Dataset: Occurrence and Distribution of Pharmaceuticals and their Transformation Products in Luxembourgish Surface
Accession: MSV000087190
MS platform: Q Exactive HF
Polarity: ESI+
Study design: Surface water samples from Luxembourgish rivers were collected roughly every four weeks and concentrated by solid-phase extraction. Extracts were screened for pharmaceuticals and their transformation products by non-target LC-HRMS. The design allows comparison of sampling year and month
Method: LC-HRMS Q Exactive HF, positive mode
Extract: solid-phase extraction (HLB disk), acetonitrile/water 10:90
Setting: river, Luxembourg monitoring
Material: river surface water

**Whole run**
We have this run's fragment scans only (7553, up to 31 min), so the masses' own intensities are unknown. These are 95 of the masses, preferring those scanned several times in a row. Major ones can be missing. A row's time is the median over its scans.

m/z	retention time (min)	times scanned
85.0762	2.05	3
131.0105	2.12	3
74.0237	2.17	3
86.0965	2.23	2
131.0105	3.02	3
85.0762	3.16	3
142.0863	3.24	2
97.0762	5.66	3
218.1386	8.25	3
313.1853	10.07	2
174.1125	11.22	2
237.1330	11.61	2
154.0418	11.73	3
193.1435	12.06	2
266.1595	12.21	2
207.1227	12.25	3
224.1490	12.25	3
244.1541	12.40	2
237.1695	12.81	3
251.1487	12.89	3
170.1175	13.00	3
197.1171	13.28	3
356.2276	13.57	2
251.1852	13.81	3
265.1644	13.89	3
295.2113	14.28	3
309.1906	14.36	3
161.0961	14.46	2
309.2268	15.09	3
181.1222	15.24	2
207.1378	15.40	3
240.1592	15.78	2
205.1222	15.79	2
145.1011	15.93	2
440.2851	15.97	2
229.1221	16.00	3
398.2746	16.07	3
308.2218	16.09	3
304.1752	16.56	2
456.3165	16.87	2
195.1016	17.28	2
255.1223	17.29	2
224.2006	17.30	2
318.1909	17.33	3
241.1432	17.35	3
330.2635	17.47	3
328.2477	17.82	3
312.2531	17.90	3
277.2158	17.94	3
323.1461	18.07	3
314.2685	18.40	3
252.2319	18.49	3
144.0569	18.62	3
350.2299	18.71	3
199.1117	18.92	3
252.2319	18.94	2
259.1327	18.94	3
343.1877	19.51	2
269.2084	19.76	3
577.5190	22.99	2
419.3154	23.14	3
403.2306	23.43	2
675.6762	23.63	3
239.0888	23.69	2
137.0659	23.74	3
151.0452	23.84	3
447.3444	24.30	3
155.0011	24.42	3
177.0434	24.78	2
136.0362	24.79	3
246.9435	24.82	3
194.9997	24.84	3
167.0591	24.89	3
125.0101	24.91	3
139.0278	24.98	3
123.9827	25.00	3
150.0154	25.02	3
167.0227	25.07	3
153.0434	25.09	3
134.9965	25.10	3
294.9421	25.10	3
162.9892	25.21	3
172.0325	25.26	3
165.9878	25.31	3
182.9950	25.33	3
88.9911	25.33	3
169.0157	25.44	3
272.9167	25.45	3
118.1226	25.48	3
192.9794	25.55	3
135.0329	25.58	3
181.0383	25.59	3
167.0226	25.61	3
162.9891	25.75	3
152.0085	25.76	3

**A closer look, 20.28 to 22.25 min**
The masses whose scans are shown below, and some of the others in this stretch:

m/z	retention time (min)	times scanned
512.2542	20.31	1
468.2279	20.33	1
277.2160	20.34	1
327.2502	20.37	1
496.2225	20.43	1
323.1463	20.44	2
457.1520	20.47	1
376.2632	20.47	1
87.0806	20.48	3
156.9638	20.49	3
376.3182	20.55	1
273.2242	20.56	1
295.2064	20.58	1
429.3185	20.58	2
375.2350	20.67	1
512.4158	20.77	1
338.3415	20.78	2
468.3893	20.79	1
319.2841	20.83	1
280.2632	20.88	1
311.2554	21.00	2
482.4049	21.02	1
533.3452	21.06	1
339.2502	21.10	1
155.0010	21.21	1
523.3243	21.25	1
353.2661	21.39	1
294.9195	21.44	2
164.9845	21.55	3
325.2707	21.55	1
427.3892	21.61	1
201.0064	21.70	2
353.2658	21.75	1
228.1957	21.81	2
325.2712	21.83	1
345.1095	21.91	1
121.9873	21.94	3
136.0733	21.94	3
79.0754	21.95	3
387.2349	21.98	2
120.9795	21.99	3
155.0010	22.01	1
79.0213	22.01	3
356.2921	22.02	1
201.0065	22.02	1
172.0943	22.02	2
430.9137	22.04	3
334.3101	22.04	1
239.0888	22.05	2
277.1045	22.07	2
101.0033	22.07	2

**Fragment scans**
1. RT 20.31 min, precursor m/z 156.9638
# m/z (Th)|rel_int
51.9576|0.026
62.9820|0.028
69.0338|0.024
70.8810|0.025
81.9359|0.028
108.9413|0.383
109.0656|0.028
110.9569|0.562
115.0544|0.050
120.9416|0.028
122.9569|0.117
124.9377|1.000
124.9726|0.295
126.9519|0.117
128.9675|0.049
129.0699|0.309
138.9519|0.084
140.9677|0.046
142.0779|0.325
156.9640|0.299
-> Reads as inorganic or metal-containing ion. (p = 0.80)

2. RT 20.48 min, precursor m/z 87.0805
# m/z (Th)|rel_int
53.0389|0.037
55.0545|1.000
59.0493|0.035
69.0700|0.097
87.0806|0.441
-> Likely formula C5H10O ([M+H]+, ion C5H11O+). (p = 1.00). Likely class: Organooxygen compounds.
Candidates for C5H10O [M+H]+, with the chance of each:
  0.06 Pentanal, CCCCC=O
  0.05 2-Pentanone, CCCC(C)=O
  0.05 Isovaleraldehyde, CC(C)CC=O
  0.84 other
Fragment ions:
  55.0545 = C4H7+
  69.0700 = C5H9+
  87.0806 = precursor

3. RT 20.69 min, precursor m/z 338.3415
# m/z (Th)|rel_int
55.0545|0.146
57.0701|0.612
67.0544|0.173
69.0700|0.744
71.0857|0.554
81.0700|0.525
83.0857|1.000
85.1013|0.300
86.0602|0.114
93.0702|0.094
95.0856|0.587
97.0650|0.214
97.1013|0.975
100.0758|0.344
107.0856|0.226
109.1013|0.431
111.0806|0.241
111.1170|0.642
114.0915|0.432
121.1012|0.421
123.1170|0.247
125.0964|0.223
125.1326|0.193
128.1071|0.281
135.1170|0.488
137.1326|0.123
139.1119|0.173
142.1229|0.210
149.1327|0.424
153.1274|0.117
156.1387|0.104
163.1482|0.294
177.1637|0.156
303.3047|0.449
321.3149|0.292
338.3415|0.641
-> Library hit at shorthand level: FA 22:1 amide | C22H43NO | [M+H]+.
Fragment ions:
  57.0701 = C4H9+
  67.0544 = C5H7+
  69.0700 = C5H9+
  71.0857 = C5H11+
  81.0700 = C6H9+
  83.0857 = C6H11+
  85.1013 = C6H13+
  86.0602 = C4H8NO+
  93.0702 = C7H9+
  95.0856 = C7H11+
  97.0650 = C6H9O+
  97.1013 = C7H13+
  100.0758 = C5H10NO+
  107.0856 = C8H11+
  109.1013 = C8H13+
  111.0806 = C7H11O+
  111.1170 = C8H15+
  114.0915 = C6H12NO+
  121.1012 = C9H13+
  123.1170 = C9H15+
  125.0964 = C8H13O+
  125.1326 = C9H17+
  128.1071 = C7H14NO+
  135.1170 = C10H15+
  137.1326 = C10H17+
  139.1119 = C9H15O+
  142.1229 = C8H16NO+
  149.1327 = C11H17+
  153.1274 = C10H17O+
  156.1387 = C9H18NO+
  163.1482 = C12H19+
  177.1637 = C13H21+
  303.3047 = C22H39+
  321.3149 = C22H41O+
  338.3415 = precursor

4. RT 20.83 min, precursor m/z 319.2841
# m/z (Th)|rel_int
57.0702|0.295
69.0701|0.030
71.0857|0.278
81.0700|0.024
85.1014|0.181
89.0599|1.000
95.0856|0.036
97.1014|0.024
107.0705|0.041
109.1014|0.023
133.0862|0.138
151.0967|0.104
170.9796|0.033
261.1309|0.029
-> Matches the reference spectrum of Triethylene Glycol Monododecyl Ether. Formula C18H38O4, ion [M+H]+, structure C(COCCOCCCCCCCCCCCC)OCCO. Chain isomers are possible.
Fragment ions:
  57.0702 = C4H9+
  71.0857 = C5H11+
  85.1014 = C6H13+
  97.1014 = C7H13+
  107.0705 = C4H11O3+
  151.0967 = C6H15O4+

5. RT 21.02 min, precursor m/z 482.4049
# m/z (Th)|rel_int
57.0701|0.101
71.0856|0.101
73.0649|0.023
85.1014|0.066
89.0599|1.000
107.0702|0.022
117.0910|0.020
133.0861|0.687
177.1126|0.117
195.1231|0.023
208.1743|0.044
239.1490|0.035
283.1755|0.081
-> Likely formula C25H52O7 ([M+NH4]+, ion C25H56NO7+). (p = 0.97). Likely class: Organooxygen compounds.
Fragment ions:
  57.0701 = C4H9+
  71.0856 = C5H11+
  85.1014 = C6H13+
  283.1755 = C12H27O7+

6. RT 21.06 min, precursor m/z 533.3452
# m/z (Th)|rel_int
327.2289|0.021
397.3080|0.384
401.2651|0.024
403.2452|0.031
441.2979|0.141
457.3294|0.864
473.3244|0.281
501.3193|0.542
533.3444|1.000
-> Precursor loses CH4O to 501.3193, C2H4O2 to 473.3244. Ranked ion formulas (unconfirmed): C29H50NaO7+, score 0.50. If right, neutral C29H50O7, [M+Na]+. Under C29H50NaO7+: fragments: 501.3193 C28H46NaO6+, 457.3294 C27H46NaO4+, 441.2979 C26H42NaO4+, 397.3080 C25H42NaO2+.

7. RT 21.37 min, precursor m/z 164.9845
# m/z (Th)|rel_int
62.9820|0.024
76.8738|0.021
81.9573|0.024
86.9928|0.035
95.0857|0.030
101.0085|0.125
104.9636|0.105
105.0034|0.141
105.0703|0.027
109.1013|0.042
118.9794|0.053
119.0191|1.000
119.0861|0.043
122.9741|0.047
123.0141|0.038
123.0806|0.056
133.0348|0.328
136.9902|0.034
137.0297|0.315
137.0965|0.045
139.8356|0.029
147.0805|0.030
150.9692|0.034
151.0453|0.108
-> Precursor loses C2H4O2 to 104.9636.

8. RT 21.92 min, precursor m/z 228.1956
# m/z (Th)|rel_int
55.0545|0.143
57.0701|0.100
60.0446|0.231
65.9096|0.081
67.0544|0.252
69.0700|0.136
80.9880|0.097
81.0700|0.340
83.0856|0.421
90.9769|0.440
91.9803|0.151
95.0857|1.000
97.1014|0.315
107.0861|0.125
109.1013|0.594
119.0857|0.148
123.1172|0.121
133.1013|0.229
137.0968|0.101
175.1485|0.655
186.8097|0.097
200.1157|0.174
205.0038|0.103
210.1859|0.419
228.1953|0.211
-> Likely formula C13H25NO2 ([M+H]+, ion C13H26NO2+). (p = 0.82).
Fragment ions:
  55.0545 = C4H7+
  57.0701 = C4H9+
  60.0446 = C2H6NO+
  67.0544 = C5H7+
  69.0700 = C5H9+
  81.0700 = C6H9+
  83.0856 = C6H11+
  95.0857 = C7H11+
  97.1014 = C7H13+
  107.0861 = C8H11+
  109.1013 = C8H13+
  119.0857 = C9H11+
  123.1172 = C9H15+
  133.1013 = C10H13+
  175.1485 = C13H19+
  210.1859 = C13H24NO+
  228.1953 = precursor

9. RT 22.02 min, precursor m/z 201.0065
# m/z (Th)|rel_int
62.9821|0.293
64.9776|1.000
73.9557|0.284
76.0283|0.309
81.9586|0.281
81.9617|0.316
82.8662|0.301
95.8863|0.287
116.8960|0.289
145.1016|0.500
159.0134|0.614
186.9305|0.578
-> Reads as inorganic or metal-containing ion. (p = 0.65)

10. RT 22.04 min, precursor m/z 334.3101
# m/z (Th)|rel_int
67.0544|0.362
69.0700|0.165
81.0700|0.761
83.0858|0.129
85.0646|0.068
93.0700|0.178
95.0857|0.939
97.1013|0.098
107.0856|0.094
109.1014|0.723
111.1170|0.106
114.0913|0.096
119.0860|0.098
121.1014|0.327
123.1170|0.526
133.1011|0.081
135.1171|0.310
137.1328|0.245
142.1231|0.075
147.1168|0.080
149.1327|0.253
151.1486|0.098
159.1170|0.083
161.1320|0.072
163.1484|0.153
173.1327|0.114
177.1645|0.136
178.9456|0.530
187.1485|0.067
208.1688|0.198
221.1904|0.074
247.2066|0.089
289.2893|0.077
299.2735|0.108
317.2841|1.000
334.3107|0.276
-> Ion formula C22H40NO+; adduct and structure open. (p = 1.00).
Fragment ions:
  67.0544 = C5H7+
  69.0700 = C5H9+
  81.0700 = C6H9+
  83.0858 = C6H11+
  85.0646 = C5H9O+
  93.0700 = C7H9+
  95.0857 = C7H11+
  97.1013 = C7H13+
  107.0856 = C8H11+
  109.1014 = C8H13+
  111.1170 = C8H15+
  114.0913 = C6H12NO+
  119.0860 = C9H11+
  121.1014 = C9H13+
  123.1170 = C9H15+
  133.1011 = C10H13+
  135.1171 = C10H15+
  137.1328 = C10H17+
  142.1231 = C8H16NO+
  147.1168 = C11H15+
  149.1327 = C11H17+
  151.1486 = C11H19+
  159.1170 = C12H15+
  161.1320 = C12H17+
  163.1484 = C12H19+
  173.1327 = C13H17+
  177.1645 = C13H21+
  208.1688 = C13H22NO+
  221.1904 = C15H25O+
  247.2066 = C17H27O+
  289.2893 = C21H37+
  299.2735 = C22H35+
  317.2841 = C22H37O+
  334.3107 = precursor

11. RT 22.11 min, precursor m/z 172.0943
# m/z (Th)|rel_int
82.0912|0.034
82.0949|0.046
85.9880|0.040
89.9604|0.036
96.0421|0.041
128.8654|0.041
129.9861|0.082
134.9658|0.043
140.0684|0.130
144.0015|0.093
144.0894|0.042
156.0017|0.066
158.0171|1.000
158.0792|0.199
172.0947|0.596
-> Likely magnesium adduct ion: MgC7H16O3+. (p = 0.76)

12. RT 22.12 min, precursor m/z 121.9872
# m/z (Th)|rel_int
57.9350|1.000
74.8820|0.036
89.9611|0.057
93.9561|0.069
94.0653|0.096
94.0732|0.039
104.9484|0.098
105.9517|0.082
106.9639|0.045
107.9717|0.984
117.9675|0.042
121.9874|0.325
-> Reads as inorganic or metal-containing ion. (p = 0.80)

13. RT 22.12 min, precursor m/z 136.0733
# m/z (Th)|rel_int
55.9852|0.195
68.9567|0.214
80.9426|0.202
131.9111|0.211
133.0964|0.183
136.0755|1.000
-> Ion formula probably C6H11NNaO+.

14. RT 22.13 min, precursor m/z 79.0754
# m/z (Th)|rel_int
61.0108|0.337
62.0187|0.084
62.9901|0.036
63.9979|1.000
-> Ion formula probably C3H11O2+. Another ion of the same compound would help confirm this.

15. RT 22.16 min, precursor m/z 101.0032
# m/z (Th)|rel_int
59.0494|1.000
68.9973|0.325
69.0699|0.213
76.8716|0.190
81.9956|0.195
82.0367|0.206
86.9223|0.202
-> Ion formula C2H6NaOS+; adduct and structure open. Another ion of the same compound would help confirm this.

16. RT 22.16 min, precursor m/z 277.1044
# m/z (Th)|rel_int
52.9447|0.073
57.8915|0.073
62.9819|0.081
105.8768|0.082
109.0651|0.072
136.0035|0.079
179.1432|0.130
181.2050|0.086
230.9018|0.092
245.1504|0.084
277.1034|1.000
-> Ion formula probably C13H18NaO5+. This scan alone may not settle the call.

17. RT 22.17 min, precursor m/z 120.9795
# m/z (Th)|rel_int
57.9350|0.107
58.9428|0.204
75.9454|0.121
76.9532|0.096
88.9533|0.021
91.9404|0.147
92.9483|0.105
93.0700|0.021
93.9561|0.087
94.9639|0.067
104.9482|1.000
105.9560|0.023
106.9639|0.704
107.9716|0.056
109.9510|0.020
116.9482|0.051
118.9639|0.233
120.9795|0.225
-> Reads as inorganic or metal-containing ion. (p = 0.80)

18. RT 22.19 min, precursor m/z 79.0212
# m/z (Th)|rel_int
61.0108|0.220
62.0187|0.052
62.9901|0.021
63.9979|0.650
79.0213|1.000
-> Best structure, with high confidence: Dimethyl sulfoxide, C[S+](C)[O-] (C2H6OS, [M+H]+). (p = 0.90).
Candidates for C2H6OS [M+H]+, with the chance of each:
  0.90 Dimethyl sulfoxide, C[S+](C)[O-]
  0.10 other
Fragment ions:
  61.0108 = C2H5S+
  79.0213 = precursor

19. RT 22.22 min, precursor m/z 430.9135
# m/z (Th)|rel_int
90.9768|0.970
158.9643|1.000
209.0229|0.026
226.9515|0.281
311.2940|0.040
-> Reads as salt cluster ion. (p = 0.84)

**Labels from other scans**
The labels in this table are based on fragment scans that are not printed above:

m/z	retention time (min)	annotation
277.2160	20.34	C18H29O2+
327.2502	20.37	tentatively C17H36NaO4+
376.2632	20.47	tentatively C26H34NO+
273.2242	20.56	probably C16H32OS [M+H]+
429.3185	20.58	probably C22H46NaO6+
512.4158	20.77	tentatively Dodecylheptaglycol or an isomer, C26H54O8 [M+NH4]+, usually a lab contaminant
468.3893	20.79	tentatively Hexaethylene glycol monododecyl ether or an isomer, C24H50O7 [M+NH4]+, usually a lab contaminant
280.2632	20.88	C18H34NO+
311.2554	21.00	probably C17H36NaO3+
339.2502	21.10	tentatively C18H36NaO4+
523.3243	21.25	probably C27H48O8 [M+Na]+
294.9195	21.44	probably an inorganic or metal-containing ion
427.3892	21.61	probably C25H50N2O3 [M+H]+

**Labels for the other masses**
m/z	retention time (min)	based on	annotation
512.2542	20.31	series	likely an ethoxylated polymer, in a series with steps of C2H4O
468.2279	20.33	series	likely an ethoxylated polymer, in a series with steps of C2H4O
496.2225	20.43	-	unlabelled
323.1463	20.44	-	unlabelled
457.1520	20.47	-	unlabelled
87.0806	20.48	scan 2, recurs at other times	probably C5H10O [M+H]+ (perhaps background, or a peak's tail)
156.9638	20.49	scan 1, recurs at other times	probably an inorganic or metal-containing ion (perhaps background, or a peak's tail)
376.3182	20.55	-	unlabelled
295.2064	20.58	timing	probably [M+Na]+ of the molecule that gives 273.2242 (C16H32OS)
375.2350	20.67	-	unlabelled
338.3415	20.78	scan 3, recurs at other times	putatively FA 22:1 amide, C22H43NO [M+H]+, usually a lab contaminant (perhaps background, or a peak's tail)
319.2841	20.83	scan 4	putatively Triethylene Glycol Monododecyl Ether or an isomer, C18H38O4 [M+H]+, usually a lab contaminant
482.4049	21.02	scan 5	probably C25H52O7 [M+NH4]+
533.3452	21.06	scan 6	unlabelled
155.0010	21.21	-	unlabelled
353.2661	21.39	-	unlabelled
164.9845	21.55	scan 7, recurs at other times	unlabelled (perhaps background, or a peak's tail)
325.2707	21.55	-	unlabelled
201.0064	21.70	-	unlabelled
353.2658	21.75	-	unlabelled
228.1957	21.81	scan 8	probably C13H25NO2 [M+H]+
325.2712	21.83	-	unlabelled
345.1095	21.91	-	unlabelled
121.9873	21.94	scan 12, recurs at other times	probably an inorganic or metal-containing ion (perhaps background, or a peak's tail)
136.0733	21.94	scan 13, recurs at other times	tentatively C6H11NNaO+ (perhaps background, or a peak's tail)
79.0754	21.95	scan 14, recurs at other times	tentatively C3H11O2+ (perhaps background, or a peak's tail)
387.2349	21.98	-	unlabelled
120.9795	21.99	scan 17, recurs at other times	probably an inorganic or metal-containing ion (perhaps background, or a peak's tail)
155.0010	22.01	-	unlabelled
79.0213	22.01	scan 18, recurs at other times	Dimethyl sulfoxide, C2H6OS [M+H]+, usually a lab contaminant (perhaps background, or a peak's tail)
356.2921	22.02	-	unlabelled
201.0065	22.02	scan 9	probably an inorganic or metal-containing ion
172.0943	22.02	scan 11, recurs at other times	probably a magnesium adduct ion (perhaps background, or a peak's tail)
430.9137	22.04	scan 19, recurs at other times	probably a salt cluster ion (perhaps background, or a peak's tail)
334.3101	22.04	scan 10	C22H40NO+
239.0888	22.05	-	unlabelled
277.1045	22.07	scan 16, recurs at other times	tentatively C13H18NaO5+ (perhaps background, or a peak's tail)
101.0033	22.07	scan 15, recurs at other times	probably C2H6NaOS+ (perhaps background, or a peak's tail)

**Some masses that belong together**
- At 20.56 min, 2 masses probably come from one molecule, C16H32OS: 273.2242 [M+H]+ and 295.2064 [M+Na]+.